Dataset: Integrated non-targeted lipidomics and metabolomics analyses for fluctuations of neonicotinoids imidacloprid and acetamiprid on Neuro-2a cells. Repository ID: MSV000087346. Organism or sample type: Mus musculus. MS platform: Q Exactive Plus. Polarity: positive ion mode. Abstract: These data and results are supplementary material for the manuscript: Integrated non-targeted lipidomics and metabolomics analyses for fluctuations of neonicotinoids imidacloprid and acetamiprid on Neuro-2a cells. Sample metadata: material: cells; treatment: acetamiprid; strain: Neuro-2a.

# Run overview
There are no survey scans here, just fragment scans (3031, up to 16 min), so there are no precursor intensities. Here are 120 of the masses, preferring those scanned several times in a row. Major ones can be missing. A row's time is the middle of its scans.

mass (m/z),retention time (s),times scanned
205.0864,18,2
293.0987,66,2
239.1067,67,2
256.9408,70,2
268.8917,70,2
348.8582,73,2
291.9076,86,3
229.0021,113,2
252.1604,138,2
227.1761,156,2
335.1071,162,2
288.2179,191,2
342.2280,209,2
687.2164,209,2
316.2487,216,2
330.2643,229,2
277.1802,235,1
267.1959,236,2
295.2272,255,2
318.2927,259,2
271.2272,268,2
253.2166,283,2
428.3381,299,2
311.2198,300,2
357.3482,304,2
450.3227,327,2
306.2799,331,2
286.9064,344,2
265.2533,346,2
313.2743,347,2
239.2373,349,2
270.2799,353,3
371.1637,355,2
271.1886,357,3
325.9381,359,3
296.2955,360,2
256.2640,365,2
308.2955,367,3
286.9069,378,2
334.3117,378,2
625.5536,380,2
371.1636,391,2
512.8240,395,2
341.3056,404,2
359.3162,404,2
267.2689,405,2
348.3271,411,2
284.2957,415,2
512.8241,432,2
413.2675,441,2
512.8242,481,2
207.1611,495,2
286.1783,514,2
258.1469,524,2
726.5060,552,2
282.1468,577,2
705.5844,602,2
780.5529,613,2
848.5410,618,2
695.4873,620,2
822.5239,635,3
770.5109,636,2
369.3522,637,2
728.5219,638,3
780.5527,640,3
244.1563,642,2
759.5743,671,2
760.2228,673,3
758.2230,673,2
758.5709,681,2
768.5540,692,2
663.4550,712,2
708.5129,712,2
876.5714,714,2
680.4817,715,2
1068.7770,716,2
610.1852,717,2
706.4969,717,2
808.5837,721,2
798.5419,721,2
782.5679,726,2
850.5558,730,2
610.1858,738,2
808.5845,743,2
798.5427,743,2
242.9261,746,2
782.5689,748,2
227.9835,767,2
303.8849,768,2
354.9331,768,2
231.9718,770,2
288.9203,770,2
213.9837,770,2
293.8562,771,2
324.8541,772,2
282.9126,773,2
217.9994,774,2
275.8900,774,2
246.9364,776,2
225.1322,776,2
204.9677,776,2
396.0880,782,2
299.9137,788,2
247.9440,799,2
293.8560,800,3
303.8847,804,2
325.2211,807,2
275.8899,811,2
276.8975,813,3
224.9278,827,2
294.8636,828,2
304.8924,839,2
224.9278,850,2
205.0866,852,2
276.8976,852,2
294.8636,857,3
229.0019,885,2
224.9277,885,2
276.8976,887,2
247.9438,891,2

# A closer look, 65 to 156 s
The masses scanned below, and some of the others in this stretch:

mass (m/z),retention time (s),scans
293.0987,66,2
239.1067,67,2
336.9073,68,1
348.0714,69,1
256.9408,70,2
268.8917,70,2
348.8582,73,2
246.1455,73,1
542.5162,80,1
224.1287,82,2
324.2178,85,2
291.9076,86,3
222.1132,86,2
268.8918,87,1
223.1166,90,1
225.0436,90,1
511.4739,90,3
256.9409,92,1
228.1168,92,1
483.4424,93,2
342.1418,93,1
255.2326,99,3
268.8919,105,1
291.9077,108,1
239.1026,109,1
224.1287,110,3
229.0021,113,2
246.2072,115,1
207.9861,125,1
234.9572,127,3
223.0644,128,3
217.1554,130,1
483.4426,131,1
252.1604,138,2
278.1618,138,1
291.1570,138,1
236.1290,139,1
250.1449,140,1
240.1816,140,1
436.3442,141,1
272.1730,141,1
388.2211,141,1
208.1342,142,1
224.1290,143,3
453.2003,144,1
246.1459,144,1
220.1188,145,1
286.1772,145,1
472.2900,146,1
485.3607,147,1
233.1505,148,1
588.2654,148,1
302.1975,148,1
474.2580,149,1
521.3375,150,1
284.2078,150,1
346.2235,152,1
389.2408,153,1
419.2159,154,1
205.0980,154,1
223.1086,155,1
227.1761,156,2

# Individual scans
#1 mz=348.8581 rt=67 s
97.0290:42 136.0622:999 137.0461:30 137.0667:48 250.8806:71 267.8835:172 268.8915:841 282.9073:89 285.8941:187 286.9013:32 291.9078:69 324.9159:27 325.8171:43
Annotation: Reads as inorganic or metal-containing ion.

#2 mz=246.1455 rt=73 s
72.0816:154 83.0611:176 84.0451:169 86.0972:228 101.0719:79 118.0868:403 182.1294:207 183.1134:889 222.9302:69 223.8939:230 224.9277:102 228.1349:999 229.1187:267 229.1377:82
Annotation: C10H20N3O4+; most likely C10H19N3O4 as [M+H]+. No structure assigned. Class: Carboxylic acids and derivatives.
Fragment ions: 72.0816 C4H10N+ | 83.0611 C4H7N2+ | 84.0451 C4H6NO+ | 86.0972 C5H12N+ | 101.0719 C4H9N2O+ | 118.0868 C5H12NO2+ | 182.1294 C9H16N3O+ | 183.1134 C9H15N2O2+ | 228.1349 C10H18N3O3+ | 229.1187 C10H17N2O4+
Structure candidates for C10H19N3O4 [M+H]+, most likely first: Glutaminyl-Valine, CC(C)C(NC(=O)C(N)CCC(N)=O)C(=O)O (0.45) | other (0.55)

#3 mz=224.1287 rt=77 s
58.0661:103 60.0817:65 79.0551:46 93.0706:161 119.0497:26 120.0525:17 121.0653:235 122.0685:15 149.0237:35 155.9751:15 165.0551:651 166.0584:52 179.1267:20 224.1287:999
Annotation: Ion formula C12H18NO3+; adduct and structure open.
Fragment ions: 58.0661 C3H8N+ | 60.0817 C3H10N+ | 79.0551 C6H7+ | 93.0706 C7H9+ | 121.0653 C8H9O+ | 165.0551 C9H9O3+ | 224.1287 C12H18NO3+ precursor

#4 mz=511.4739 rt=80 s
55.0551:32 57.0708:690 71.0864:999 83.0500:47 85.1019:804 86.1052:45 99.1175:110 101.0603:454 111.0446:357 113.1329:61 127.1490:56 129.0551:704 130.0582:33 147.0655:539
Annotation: Ion formula C32H63O4+; adduct and structure open. Class: Fatty Acyls.
Fragment ions: 57.0708 C4H9+ | 71.0864 C5H11+ | 83.0500 C5H7O+ | 85.1019 C6H13+ | 99.1175 C7H15+ | 101.0603 C5H9O2+ | 111.0446 C6H7O2+ | 113.1329 C8H17+ | 127.1490 C9H19+ | 129.0551 C6H9O3+ | 147.0655 C6H11O4+

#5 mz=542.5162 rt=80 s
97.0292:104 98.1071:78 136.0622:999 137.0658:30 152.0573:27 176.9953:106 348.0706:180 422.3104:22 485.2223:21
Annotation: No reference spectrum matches. Formula: undetermined. Fragments with one fitting formula: 136.0622 C5H6N5+, 97.0292 C5H5O2+. Often a marker: 136.0622 (protonated adenine); isomers are possible.

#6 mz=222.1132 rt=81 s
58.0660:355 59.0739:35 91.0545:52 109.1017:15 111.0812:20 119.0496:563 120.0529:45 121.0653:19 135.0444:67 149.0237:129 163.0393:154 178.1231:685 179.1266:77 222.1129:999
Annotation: Ion formula C12H16NO3+; adduct and structure open.
Fragment ions: 58.0660 C3H8N+ | 91.0545 C7H7+ | 119.0496 C8H7O+ | 135.0444 C8H7O2+ | 149.0237 C8H5O3+ | 163.0393 C9H7O3+ | 178.1231 C11H16NO+ | 222.1129 C12H16NO3+ precursor
Structure candidates for C12H16NO3 [M]+, most likely first: C[N+](C)(C)CC(=O)c1ccc(C(=O)O)cc1 (in silico) (0.09) | C[N+](C)(C)C(C(=O)O)C(=O)c1ccccc1 (in silico) (0.07) | other (0.84)

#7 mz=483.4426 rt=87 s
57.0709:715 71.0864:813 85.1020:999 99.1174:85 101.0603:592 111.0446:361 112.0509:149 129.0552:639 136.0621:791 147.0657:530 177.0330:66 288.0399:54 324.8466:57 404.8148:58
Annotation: C30H59O4+; most likely C30H58O4 as [M+H]+. No structure assigned. Class: Fatty Acyls.
Fragment ions: 57.0709 C4H9+ | 71.0864 C5H11+ | 85.1020 C6H13+ | 99.1174 C7H15+ | 101.0603 C5H9O2+ | 111.0446 C6H7O2+ | 129.0552 C6H9O3+ | 147.0657 C6H11O4+
Structure candidates for C30H58O4 [M+H]+, most likely first: bis(10-methylundecyl) hexanedioate, CC(C)CCCCCCCCCOC(=O)CCCCC(=O)OCCCCCCCCCC(C)C (0.24) | didodecyl hexanedioate, CCCCCCCCCCCCOC(=O)CCCCC(=O)OCCCCCCCCCCCC (0.09) | bis(2-ethyldecyl) hexanedioate, CCCCCCCCC(CC)COC(=O)CCCCC(=O)OCC(CC)CCCCCCCC (0.05) | bis(2-butyloctyl) hexanedioate, CCCCCCC(CCCC)COC(=O)CCCCC(=O)OCC(CCCC)CCCCCC (0.04) | other (0.58)

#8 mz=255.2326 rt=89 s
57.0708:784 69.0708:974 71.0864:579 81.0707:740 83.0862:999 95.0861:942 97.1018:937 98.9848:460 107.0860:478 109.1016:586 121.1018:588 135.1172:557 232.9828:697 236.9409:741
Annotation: Ion formula C16H31O2+; adduct and structure open. Class: Fatty Acyls. May be an in-source fragment.
Fragment ions: 57.0708 C4H9+ | 69.0708 C5H9+ | 71.0864 C5H11+ | 81.0707 C6H9+ | 83.0862 C6H11+ | 95.0861 C7H11+ | 97.1018 C7H13+ | 107.0860 C8H11+ | 109.1016 C8H13+ | 121.1018 C9H13+ | 135.1172 C10H15+

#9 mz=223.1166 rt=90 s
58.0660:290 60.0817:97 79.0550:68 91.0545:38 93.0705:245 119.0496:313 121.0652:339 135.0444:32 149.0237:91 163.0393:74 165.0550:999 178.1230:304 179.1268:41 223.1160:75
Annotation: Ion formula probably C12H16NO3+. What was isolated is the M+1 isotope of that ion.

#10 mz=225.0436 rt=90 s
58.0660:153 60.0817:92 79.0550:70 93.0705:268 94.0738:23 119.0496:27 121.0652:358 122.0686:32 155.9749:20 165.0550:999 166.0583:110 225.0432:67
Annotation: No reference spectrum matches. Formula: undetermined. Fragments with one fitting formula: 121.0652 C8H9O+, 93.0705 C7H9+, 79.0550 C6H7+.

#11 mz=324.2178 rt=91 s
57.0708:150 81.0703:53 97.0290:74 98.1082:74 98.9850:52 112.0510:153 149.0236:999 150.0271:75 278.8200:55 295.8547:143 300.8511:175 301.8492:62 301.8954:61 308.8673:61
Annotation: Likely Dipentyl phthalate, CCCCCOC(=O)c1ccccc1C(=O)OCCCCC or a close isomer (C18H26O4, [M+NH4]+). Class: Benzene and substituted derivatives.
Fragment ions: 57.0708 C4H9+ | 81.0703 C6H9+ | 97.0290 C5H5O2+ | 149.0236 C8H5O3+

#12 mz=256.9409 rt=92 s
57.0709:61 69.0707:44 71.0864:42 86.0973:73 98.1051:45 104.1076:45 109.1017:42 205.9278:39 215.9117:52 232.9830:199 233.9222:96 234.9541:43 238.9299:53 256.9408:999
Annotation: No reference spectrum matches. Formula: undetermined. Losses from the precursor: H2O to 238.9299.

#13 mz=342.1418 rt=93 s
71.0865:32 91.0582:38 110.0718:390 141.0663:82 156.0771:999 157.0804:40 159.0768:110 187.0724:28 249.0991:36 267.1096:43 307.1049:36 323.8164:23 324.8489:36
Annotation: C13H20N5O6+; most likely C13H19N5O6 as [M+H]+. No structure assigned.
Fragment ions: 110.0718 C5H8N3+ | 141.0663 C6H9N2O2+ | 156.0771 C6H10N3O2+ | 159.0768 C6H11N2O3+ | 267.1096 C11H15N4O4+
Structure candidates for C13H19N5O6 [M+H]+, most likely first: NCC(=O)NC(CCC(=O)O)C(=O)NC(Cc1cnc[nH]1)C(=O)O (0.46) | other (0.54)

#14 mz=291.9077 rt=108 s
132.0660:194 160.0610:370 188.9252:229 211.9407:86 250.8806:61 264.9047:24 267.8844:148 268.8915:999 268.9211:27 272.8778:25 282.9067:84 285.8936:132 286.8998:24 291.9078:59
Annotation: Reads as inorganic or metal-containing ion.

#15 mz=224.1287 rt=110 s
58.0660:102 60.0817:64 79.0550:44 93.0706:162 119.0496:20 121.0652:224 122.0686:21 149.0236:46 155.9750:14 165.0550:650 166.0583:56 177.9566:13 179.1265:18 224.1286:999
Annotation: Ion formula C12H18NO3+; adduct and structure open.
Fragment ions: 58.0660 C3H8N+ | 60.0817 C3H10N+ | 79.0550 C6H7+ | 93.0706 C7H9+ | 121.0652 C8H9O+ | 165.0550 C9H9O3+ | 224.1286 C12H18NO3+ precursor

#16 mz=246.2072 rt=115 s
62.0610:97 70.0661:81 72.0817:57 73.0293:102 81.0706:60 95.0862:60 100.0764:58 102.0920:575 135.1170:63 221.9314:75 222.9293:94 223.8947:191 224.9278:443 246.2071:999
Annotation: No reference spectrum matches. Formula: undetermined. Fragments with one fitting formula: 102.0920 C5H12NO+, 100.0764 C5H10NO+, 73.0293 C3H5O2+, 72.0817 C4H10N+, 70.0661 C4H8N+, 62.0610 C2H8NO+.

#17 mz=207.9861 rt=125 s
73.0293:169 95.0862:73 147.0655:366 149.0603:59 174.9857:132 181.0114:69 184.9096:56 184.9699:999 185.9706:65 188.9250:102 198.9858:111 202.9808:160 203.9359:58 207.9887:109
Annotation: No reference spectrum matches. Formula: undetermined.

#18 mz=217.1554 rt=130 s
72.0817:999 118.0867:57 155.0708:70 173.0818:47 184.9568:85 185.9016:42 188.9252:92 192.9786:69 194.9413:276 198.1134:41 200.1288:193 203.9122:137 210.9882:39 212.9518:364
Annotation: C10H21N2O3+; most likely C10H20N2O3 as [M+H]+. No structure assigned. Class: Carboxylic acids and derivatives.
Fragment ions: 72.0817 C4H10N+ | 118.0867 C5H12NO2+ | 200.1288 C10H18NO3+
Structure candidates for C10H20N2O3 [M+H]+, most likely first: Valylvaline, CC(C)C(N)C(=O)NC(C(=O)O)C(C)C (0.34) | other (0.66)

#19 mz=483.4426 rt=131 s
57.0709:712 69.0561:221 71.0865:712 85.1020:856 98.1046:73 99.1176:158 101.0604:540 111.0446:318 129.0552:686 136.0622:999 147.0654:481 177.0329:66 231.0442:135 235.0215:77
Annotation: C30H59O4+; most likely C30H58O4 as [M+H]+. No structure assigned. Class: Fatty Acyls.
Fragment ions: 57.0709 C4H9+ | 71.0865 C5H11+ | 85.1020 C6H13+ | 99.1176 C7H15+ | 101.0604 C5H9O2+ | 111.0446 C6H7O2+ | 129.0552 C6H9O3+ | 147.0654 C6H11O4+
Structure candidates for C30H58O4 [M+H]+, most likely first: bis(10-methylundecyl) hexanedioate, CC(C)CCCCCCCCCOC(=O)CCCCC(=O)OCCCCCCCCCC(C)C (0.24) | didodecyl hexanedioate, CCCCCCCCCCCCOC(=O)CCCCC(=O)OCCCCCCCCCCCC (0.09) | bis(2-ethyldecyl) hexanedioate, CCCCCCCCC(CC)COC(=O)CCCCC(=O)OCC(CC)CCCCCCCC (0.05) | bis(2-butyloctyl) hexanedioate, CCCCCCC(CCCC)COC(=O)CCCCC(=O)OCC(CCCC)CCCCCC (0.04) | other (0.58)

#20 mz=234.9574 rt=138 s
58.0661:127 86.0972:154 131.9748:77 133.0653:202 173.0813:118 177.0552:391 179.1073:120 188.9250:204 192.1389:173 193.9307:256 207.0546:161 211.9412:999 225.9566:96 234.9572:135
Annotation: Reads as inorganic or metal-containing ion. This scan alone may not settle the call.

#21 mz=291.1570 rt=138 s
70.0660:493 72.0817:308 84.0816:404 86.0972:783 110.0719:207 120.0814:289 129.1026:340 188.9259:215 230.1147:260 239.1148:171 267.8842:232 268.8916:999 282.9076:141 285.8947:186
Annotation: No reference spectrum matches. Formula: undetermined. Fragments with one fitting formula: 129.1026 C6H13N2O+, 120.0814 C8H10N+, 110.0719 C5H8N3+, 86.0972 C5H12N+, 84.0816 C5H10N+, 72.0817 C4H10N+, 70.0660 C4H8N+. Often a marker: 120.0814 (phenylalanine immonium), 110.0719 (histidine immonium), 86.0972 (leucine or isoleucine immonium); isomers are possible.

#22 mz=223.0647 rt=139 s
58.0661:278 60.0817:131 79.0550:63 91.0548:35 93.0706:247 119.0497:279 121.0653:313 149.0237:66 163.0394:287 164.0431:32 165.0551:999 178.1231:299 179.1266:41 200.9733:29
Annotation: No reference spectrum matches. Formula: undetermined. Fragments with one fitting formula: 121.0653 C8H9O+, 93.0706 C7H9+, 79.0550 C6H7+.

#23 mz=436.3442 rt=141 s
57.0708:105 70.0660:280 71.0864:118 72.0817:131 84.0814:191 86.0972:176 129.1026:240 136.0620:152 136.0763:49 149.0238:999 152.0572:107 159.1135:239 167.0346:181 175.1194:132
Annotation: Ion formula C26H46NO4+; adduct and structure open. Class: Benzene and substituted derivatives.
Fragment ions: 57.0708 C4H9+ | 71.0864 C5H11+ | 149.0238 C8H5O3+ | 167.0346 C8H7O4+

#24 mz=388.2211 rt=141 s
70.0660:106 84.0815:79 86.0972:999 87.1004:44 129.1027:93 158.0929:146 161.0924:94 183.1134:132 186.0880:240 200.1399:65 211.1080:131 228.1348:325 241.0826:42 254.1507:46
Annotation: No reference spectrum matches. Formula: undetermined. Fragments with one fitting formula: 161.0924 C6H13N2O3+, 158.0929 C6H12N3O2+, 129.1027 C6H13N2O+, 86.0972 C5H12N+, 84.0815 C5H10N+, 70.0660 C4H8N+. Often a marker: 86.0972 (leucine or isoleucine immonium); isomers are possible.

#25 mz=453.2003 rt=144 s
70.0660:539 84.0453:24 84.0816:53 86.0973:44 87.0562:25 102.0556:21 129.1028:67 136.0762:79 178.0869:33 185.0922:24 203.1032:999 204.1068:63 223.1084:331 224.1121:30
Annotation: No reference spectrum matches. Tentative formulas, best first: C21H25N8O4+ 0.11. Fragments with one fitting formula: 136.0762 C8H10NO+, 129.1028 C6H13N2O+, 84.0816 C5H10N+, 70.0660 C4H8N+. Often a marker: 70.0660 (proline immonium); isomers are possible.

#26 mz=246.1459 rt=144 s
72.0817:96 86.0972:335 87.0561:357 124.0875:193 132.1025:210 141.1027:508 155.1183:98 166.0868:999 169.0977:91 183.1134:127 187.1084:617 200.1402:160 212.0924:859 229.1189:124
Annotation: C10H20N3O4+; most likely C10H19N3O4 as [M+H]+. No structure assigned. Class: Carboxylic acids and derivatives.
Fragment ions: 72.0817 C4H10N+ | 86.0972 C5H12N+ | 87.0561 C3H7N2O+ | 124.0875 C6H10N3+ | 132.1025 C6H14NO2+ | 141.1027 C7H13N2O+ | 155.1183 C8H15N2O+ | 166.0868 C9H12NO2+ | 169.0977 C8H13N2O2+ | 183.1134 C9H15N2O2+ | 187.1084 C8H15N2O3+ | 200.1402 C9H18N3O2+ | 229.1189 C10H17N2O4+

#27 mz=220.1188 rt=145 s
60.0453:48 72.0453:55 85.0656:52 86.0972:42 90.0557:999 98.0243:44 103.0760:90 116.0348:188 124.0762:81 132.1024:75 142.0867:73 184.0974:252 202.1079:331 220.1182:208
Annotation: [M+H]+, C9H17NO5, CC(C)(CO)C(O)C(=O)NCCC(=O)O, pantothenic acid [level 2]. Compound class: Organooxygen compounds.
Fragment ions: 72.0453 C3H6NO+ | 85.0656 C5H9O+ | 86.0972 C5H12N+ | 90.0557 C3H8NO2+ | 98.0243 C4H4NO2+ | 103.0760 C5H11O2+ from *C(O)C(C)(C)CO | 116.0348 C4H6NO3+ from *C(=O)NCCC(=O)O | 124.0762 C7H10NO+ | 142.0867 C7H12NO2+ | 184.0974 C9H14NO3+ | 202.1079 C9H16NO4+ | 220.1182 C9H18NO5+ precursor

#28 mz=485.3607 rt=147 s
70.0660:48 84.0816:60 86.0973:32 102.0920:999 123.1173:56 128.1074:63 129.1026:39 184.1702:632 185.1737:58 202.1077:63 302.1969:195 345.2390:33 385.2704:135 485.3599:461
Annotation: C26H49N2O6+; most likely C26H48N2O6 as [M+H]+. No structure assigned. Class: Piperidines.
Fragment ions: 70.0660 C4H8N+ | 84.0816 C5H10N+ | 102.0920 C5H12NO+ | 123.1173 C9H15+ | 128.1074 C7H14NO+ | 184.1702 C11H22NO+ | 202.1077 C9H16NO4+ | 302.1969 C15H28NO5+ | 385.2704 C20H37N2O5+ | 485.3599 C26H49N2O6+ precursor
Structure candidates for C26H48N2O6 [M+H]+, most likely first: CC1(C)CC(OC(=O)CCC(=O)OC2CC(C)(C)N(CCO)C(C)(C)C2)CC(C)(C)N1CCO (0.49) | CCON1C(C)(C)CC(OC(=O)CCC(=O)OC2CC(C)(C)N(OCC)C(C)(C)C2)CC1(C)C (0.05) | other (0.46)

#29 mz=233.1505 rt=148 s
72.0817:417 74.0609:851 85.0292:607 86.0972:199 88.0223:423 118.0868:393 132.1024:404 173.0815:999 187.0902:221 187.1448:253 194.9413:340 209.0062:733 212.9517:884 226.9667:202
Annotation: C10H21N2O4+; most likely C10H20N2O4 as [M+H]+. No structure assigned. Class: Carboxylic acids and derivatives.
Fragment ions: 72.0817 C4H10N+ | 74.0609 C3H8NO+ | 85.0292 C4H5O2+ | 86.0972 C5H12N+ | 118.0868 C5H12NO2+ | 132.1024 C6H14NO2+ | 173.0815 C8H13O4+ | 187.1448 C9H19N2O2+

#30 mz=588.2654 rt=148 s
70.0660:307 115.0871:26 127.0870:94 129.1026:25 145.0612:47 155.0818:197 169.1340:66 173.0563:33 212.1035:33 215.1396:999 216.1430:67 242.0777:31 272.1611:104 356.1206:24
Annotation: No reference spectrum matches. Formula: undetermined. Fragments with one fitting formula: 127.0870 C6H11N2O+, 70.0660 C4H8N+. Often a marker: 70.0660 (proline immonium); isomers are possible.

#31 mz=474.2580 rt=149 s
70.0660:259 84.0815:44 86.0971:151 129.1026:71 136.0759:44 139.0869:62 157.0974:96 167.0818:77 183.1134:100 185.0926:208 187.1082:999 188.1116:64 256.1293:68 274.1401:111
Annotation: C20H36N5O8+; most likely C20H35N5O8 as [M+H]+. No structure assigned. Class: Polypeptides.
Fragment ions: 70.0660 C4H8N+ | 84.0815 C5H10N+ | 86.0971 C5H12N+ | 129.1026 C6H13N2O+ | 136.0759 C8H10NO+ | 139.0869 C7H11N2O+ | 157.0974 C7H13N2O2+ | 167.0818 C8H11N2O2+ | 183.1134 C9H15N2O2+ | 185.0926 C8H13N2O3+ | 187.1082 C8H15N2O3+ | 274.1401 C11H20N3O5+

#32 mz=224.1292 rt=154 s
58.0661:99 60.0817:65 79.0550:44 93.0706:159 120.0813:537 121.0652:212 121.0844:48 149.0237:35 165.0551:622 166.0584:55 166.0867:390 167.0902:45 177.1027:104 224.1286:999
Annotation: Ion formula C12H18NO3+; adduct and structure open. This scan alone may not settle the call.
Fragment ions: 58.0661 C3H8N+ | 60.0817 C3H10N+ | 79.0550 C6H7+ | 93.0706 C7H9+ | 120.0813 C8H10N+ | 121.0652 C8H9O+ | 165.0551 C9H9O3+ | 166.0867 C9H12NO2+ | 224.1286 C12H18NO3+ precursor

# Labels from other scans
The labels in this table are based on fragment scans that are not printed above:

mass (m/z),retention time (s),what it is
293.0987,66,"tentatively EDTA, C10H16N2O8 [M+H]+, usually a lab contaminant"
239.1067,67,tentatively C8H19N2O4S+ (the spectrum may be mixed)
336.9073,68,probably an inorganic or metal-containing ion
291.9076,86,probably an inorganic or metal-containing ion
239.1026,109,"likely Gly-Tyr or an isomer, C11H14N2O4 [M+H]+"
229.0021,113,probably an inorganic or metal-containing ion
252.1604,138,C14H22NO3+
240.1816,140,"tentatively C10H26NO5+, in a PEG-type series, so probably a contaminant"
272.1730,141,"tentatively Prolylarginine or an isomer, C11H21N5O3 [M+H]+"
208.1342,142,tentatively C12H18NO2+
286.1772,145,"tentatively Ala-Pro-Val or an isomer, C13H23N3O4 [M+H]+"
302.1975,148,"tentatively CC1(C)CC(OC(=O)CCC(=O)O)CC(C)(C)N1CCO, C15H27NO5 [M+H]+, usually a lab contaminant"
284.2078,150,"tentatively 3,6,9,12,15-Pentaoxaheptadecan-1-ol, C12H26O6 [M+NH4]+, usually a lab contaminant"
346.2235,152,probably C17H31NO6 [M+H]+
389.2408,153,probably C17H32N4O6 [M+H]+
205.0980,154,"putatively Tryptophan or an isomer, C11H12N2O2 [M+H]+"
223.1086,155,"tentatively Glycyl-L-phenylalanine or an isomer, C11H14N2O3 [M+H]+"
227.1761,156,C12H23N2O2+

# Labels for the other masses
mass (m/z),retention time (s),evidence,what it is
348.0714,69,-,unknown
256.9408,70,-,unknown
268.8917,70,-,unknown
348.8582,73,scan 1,probably an inorganic or metal-containing ion
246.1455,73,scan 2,probably C10H19N3O4 [M+H]+
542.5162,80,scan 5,unknown
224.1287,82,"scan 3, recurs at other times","C12H18NO3+ (perhaps background, or a peak's tail)"
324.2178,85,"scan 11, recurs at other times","likely Dipentyl phthalate or an isomer, C18H26O4 [M+NH4]+, usually a lab contaminant (perhaps background, or a peak's tail)"
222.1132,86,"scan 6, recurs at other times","C12H16NO3+ (perhaps background, or a peak's tail)"
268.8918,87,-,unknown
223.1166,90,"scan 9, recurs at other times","perhaps an isotope peak of C12H16NO3+ (perhaps background, or a peak's tail)"
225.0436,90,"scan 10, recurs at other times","unknown (perhaps background, or a peak's tail)"
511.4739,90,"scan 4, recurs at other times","C32H63O4+ (perhaps background, or a peak's tail)"
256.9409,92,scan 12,unknown
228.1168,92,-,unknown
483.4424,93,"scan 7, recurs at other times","probably C30H58O4 [M+H]+ (perhaps background, or a peak's tail)"
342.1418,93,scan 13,probably C13H19N5O6 [M+H]+
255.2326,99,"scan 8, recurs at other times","C16H31O2+ (perhaps background, or a peak's tail)"
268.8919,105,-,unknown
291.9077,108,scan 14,probably an inorganic or metal-containing ion
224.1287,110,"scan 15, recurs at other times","C12H18NO3+ (perhaps background, or a peak's tail)"
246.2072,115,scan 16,unknown
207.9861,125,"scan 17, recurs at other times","unknown (perhaps background, or a peak's tail)"
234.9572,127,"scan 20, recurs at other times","probably an inorganic or metal-containing ion (perhaps background, or a peak's tail)"
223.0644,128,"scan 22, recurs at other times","unknown (perhaps background, or a peak's tail)"
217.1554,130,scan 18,probably C10H20N2O3 [M+H]+
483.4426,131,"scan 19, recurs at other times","probably C30H58O4 [M+H]+ (perhaps background, or a peak's tail)"
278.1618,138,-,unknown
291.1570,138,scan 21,unknown
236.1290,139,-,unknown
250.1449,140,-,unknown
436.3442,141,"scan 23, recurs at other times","C26H46NO4+ (perhaps background, or a peak's tail)"
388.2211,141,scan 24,unknown
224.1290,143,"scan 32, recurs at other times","probably C12H18NO3+ (perhaps background, or a peak's tail)"
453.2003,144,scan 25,unknown
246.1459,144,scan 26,probably C10H19N3O4 [M+H]+
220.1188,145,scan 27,"putatively pantothenic acid, C9H17NO5 [M+H]+"
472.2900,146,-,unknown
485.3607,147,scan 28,probably C26H48N2O6 [M+H]+
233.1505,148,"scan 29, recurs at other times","probably C10H20N2O4 [M+H]+ (perhaps background, or a peak's tail)"
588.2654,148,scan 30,unknown
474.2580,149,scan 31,probably C20H35N5O8 [M+H]+
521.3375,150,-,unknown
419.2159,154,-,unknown